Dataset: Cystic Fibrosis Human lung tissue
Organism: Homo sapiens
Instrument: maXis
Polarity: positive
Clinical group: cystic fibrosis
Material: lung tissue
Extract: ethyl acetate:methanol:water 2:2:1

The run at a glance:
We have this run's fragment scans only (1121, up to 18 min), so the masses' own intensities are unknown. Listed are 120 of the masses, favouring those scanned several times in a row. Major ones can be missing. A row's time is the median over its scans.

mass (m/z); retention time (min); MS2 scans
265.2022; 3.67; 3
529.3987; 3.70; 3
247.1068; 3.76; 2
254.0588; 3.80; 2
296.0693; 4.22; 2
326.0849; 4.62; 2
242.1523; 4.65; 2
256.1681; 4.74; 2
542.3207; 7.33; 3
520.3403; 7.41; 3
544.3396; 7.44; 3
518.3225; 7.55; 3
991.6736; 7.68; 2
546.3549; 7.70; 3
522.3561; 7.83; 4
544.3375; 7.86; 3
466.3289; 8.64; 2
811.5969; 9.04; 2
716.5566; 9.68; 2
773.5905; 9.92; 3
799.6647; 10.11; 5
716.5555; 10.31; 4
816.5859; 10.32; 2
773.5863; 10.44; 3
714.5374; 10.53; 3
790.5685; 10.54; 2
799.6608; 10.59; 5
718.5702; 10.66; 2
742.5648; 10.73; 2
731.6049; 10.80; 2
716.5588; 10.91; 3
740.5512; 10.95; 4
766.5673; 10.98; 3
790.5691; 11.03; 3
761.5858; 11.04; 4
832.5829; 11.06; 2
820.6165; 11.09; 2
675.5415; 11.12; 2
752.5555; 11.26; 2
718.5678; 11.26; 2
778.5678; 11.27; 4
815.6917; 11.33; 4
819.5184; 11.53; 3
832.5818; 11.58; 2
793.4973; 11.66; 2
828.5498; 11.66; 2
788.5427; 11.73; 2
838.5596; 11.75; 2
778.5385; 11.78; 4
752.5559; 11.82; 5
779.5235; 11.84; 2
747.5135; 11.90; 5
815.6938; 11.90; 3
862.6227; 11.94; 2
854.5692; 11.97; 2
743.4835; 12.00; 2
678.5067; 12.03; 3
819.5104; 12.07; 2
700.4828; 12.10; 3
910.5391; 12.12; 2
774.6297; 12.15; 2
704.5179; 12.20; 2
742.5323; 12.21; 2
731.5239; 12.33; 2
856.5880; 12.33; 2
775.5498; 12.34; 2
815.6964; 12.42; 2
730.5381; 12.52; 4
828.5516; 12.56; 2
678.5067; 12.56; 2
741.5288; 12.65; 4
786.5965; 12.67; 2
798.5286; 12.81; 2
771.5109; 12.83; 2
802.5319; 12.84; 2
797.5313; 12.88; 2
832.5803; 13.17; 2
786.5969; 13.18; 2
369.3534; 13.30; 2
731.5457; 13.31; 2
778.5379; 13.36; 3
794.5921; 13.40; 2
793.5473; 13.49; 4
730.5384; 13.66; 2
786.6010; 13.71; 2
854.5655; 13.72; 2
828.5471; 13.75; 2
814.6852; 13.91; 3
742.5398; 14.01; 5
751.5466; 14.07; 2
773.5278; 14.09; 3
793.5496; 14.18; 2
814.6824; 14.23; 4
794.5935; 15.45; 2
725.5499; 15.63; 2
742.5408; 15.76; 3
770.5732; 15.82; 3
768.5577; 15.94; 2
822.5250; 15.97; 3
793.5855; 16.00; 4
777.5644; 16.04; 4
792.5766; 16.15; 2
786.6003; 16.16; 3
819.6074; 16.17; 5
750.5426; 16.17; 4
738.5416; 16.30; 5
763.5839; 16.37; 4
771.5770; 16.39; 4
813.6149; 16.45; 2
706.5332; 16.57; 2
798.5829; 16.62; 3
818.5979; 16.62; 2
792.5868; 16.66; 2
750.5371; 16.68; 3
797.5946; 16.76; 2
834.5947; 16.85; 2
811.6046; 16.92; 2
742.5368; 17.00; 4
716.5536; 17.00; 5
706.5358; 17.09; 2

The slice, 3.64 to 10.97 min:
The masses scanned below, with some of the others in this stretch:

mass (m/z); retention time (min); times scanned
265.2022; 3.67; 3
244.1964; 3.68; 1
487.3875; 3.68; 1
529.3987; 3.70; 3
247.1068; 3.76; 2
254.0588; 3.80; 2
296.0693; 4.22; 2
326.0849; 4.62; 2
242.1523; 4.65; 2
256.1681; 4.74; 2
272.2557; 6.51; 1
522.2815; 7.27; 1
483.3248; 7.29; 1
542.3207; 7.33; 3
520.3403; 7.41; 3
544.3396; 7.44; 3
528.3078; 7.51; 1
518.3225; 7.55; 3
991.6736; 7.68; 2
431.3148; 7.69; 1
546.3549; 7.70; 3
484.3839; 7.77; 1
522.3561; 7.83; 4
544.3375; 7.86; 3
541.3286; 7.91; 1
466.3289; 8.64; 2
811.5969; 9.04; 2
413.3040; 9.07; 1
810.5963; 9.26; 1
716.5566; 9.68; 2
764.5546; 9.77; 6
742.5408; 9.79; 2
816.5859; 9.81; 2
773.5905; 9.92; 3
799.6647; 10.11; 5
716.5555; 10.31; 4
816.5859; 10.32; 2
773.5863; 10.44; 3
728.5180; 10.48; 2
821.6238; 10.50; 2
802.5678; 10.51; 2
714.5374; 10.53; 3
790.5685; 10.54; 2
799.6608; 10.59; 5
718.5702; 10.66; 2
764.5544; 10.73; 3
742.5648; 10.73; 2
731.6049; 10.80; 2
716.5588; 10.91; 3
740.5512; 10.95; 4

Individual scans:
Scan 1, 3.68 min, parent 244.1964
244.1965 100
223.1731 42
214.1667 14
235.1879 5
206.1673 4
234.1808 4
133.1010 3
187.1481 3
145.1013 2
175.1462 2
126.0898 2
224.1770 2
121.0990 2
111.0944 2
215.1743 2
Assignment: No confident match or formula.

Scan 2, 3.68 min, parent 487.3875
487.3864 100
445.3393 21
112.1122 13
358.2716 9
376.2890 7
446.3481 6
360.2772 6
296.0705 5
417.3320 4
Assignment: [M]+ of C30H51N2O3; best candidate, uncertain: C=CC[N+]1(C2CC3C4CCC5CC(O)C(N6CCOCC6)CC5(C)C4CCC3(C)C2O)CCCC1. Class: Steroids and steroid derivatives.
Assigned peaks:
112.1122 C7H14N+
358.2716 C23H36NO2+
417.3320 C27H45O3+ (C3H6N2 lost)
445.3393 C27H45N2O3+ (C3H6 lost)
487.3864 C30H51N2O3+ precursor
Possible structures for C30H51N2O3 [M]+ (probability):
C=CC[N+]1(C2CC3C4CCC5CC(O)C(N6CCOCC6)CC5(C)C4CCC3(C)C2O)CCCC1 0.62
not listed 0.38

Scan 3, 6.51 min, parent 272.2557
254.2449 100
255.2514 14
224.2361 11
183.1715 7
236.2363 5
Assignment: Tentatively the lipid SPB 16:1;O2 (C16H33NO2, [M+H]+).
Assigned peaks:
224.2361 C15H30N+ (CH4O2 lost)
236.2363 C16H30N+ (2 H2O lost)
254.2449 C16H32NO+ (H2O lost)

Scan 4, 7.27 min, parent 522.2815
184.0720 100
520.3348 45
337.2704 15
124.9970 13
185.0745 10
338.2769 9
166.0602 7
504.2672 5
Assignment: Tentative composition C24H45NO9P+. This spectrum alone may not be enough to confirm it.
Assigned peaks:
337.2704 C21H37O3+
504.2672 C24H43NO8P+ (H2O lost)

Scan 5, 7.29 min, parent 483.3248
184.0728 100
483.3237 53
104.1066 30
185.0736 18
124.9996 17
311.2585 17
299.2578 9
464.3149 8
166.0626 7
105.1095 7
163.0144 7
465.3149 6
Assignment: Candidate ion formulas, none certain: C26H47N2O4S+, score 0.51. Top candidate: [M+H]+ of C26H46N2O4S. If C26H47N2O4S+: peaks explained: 465.3149 C26H45N2O3S+, 311.2585 C19H35O3+, 299.2578 C18H35O3+, 104.1066 C5H14NO+.

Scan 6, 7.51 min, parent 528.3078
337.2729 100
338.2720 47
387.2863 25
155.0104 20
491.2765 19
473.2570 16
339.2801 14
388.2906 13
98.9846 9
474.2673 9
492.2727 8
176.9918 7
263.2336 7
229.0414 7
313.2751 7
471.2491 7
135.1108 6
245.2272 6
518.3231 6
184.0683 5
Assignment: Precursor loses C2H8NO4P to 387.2863.

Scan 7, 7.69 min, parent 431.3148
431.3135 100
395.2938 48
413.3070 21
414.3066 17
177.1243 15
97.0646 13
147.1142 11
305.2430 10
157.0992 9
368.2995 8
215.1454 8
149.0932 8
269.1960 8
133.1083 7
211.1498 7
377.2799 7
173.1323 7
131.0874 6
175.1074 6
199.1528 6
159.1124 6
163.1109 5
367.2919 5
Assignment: Ion formula C27H43O4+; adduct and structure open.

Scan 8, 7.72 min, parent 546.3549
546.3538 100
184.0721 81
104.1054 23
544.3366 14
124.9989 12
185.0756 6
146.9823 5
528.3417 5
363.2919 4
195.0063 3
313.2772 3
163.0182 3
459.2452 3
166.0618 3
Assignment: Likely the lipid LPC 20:3 (C28H52NO7P, [M+H]+).
Assigned peaks:
104.1054 C5H14NO+
528.3417 C28H51NO6P+ (H2O lost)
546.3538 C28H53NO7P+ precursor

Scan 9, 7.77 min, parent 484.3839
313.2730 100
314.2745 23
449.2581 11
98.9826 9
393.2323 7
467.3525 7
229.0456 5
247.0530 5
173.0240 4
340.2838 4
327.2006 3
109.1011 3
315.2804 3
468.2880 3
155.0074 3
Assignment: Tentative composition C24H54NO8+. A better scan would help confirm this. Some main peaks are unassigned, so the spectrum may be mixed.

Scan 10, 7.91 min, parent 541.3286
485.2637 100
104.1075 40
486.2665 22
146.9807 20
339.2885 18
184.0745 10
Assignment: Precursor loses C4H8 to 485.2637.

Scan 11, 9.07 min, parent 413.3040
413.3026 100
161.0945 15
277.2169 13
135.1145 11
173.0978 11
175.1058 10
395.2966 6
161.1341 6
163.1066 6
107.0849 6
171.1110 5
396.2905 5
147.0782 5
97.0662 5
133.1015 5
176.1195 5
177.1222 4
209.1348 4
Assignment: C27H41O3+; most likely C27H40O3 as [M+H]+. No structure assigned.

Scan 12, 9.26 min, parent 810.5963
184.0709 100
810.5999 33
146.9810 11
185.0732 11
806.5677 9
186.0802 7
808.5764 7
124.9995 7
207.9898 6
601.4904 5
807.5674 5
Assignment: C46H85NO8P+; most likely C46H84NO8P as [M+H]+. No structure assigned. Class: Glycerophospholipids.
Assigned peaks:
601.4904 C35H70O5P+
810.5999 C46H85NO8P+ precursor

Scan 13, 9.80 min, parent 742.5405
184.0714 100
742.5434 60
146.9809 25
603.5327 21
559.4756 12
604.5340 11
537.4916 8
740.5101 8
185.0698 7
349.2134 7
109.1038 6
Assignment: Candidate ion formulas, none certain: C39H78NNaO8P+, score 0.08.

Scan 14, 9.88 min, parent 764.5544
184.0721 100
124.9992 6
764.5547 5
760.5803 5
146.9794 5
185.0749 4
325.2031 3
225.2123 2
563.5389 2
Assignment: Tentatively the lipid PC O-36:6 (C44H78NO7P, [M+H]+). A better scan would help confirm this.

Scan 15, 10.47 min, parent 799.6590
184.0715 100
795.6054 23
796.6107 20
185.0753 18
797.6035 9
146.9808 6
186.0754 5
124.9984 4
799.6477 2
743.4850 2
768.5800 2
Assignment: Likely the lipid SM 41:2;O2 (C46H91N2O6P, [M+H]+).

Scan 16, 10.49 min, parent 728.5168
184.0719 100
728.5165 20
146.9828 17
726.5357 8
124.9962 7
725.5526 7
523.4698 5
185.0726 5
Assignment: Tentative composition C38H76NNaO8P+. Class: Glycerophospholipids.

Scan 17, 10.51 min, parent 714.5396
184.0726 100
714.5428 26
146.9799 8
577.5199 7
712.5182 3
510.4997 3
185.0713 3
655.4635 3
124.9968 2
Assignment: Tentative composition C38H78NNaO7P+. Class: Glycerophospholipids. Another ion of the same compound would help confirm this.
Assigned peaks:
577.5199 C37H69O4+
714.5428 C38H78NNaO7P+ precursor

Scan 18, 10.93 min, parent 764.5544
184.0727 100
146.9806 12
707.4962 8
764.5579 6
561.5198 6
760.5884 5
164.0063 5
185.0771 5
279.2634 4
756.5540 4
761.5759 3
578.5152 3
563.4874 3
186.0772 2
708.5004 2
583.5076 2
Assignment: Tentative composition C42H80NNaO7P+.
Assigned peaks:
164.0063 C2H8NNaO4P+
707.4962 C39H73NaO7P+ (C3H7N lost)
764.5579 C42H80NNaO7P+ precursor

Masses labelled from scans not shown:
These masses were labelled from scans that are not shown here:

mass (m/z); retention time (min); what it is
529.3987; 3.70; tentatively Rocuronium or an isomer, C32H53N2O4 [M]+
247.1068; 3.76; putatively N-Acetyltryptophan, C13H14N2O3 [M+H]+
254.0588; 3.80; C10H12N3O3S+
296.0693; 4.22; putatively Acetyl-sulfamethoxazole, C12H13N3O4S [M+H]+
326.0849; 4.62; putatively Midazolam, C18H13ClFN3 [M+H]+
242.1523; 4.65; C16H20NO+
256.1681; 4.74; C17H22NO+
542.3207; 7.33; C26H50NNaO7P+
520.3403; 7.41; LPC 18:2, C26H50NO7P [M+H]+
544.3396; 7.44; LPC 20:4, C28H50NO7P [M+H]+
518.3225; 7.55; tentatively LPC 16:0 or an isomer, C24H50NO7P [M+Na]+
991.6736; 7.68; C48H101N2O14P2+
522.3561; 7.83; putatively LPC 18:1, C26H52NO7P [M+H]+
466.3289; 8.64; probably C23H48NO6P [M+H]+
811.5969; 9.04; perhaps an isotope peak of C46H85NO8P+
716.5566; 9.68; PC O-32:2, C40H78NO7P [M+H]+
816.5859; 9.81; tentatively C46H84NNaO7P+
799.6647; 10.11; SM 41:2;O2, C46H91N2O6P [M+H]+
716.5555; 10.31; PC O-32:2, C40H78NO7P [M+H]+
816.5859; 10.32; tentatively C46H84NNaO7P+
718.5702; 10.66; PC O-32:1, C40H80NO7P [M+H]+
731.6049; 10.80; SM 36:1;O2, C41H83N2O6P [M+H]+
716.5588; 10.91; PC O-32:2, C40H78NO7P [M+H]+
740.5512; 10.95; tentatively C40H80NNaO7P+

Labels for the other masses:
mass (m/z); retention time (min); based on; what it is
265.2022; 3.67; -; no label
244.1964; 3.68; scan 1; no label
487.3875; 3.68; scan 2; tentatively C=CC[N+]1(C2CC3C4CCC5CC(O)C(N6CCOCC6)CC5(C)C4CCC3(C)C2O)CCCC1, C30H51N2O3 [M]+
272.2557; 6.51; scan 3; tentatively SPB 16:1;O2, C16H33NO2 [M+H]+
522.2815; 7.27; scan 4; tentatively C24H45NO9P+
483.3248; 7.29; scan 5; no label
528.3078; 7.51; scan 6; no label
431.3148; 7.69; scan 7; probably C27H43O4+
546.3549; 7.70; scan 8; likely LPC 20:3, C28H52NO7P [M+H]+
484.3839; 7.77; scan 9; tentatively C24H54NO8+ (the spectrum may be mixed)
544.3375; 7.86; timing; probably [M+Na]+ of the molecule that gives 522.3561 (putatively LPC 18:1)
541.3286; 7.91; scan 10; no label
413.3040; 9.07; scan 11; probably C27H40O3 [M+H]+
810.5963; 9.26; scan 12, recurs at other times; probably C46H84NO8P [M+H]+ (perhaps background, or a peak's tail)
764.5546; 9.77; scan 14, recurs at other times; tentatively PC O-36:6, C44H78NO7P [M+H]+ (perhaps background, or a peak's tail)
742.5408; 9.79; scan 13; no label
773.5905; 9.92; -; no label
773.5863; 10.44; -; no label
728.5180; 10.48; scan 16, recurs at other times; tentatively C38H76NNaO8P+ (perhaps background, or a peak's tail)
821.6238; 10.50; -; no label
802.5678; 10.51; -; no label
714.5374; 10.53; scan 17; tentatively C38H78NNaO7P+
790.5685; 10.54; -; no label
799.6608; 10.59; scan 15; likely SM 41:2;O2, C46H91N2O6P [M+H]+
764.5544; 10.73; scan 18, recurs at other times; tentatively C42H80NNaO7P+ (perhaps background, or a peak's tail)
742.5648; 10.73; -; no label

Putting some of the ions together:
- At 7.83 min, 2 masses probably come from one molecule, putatively LPC 18:1 (C26H52NO7P): 522.3561 [M+H]+ and 544.3375 [M+Na]+.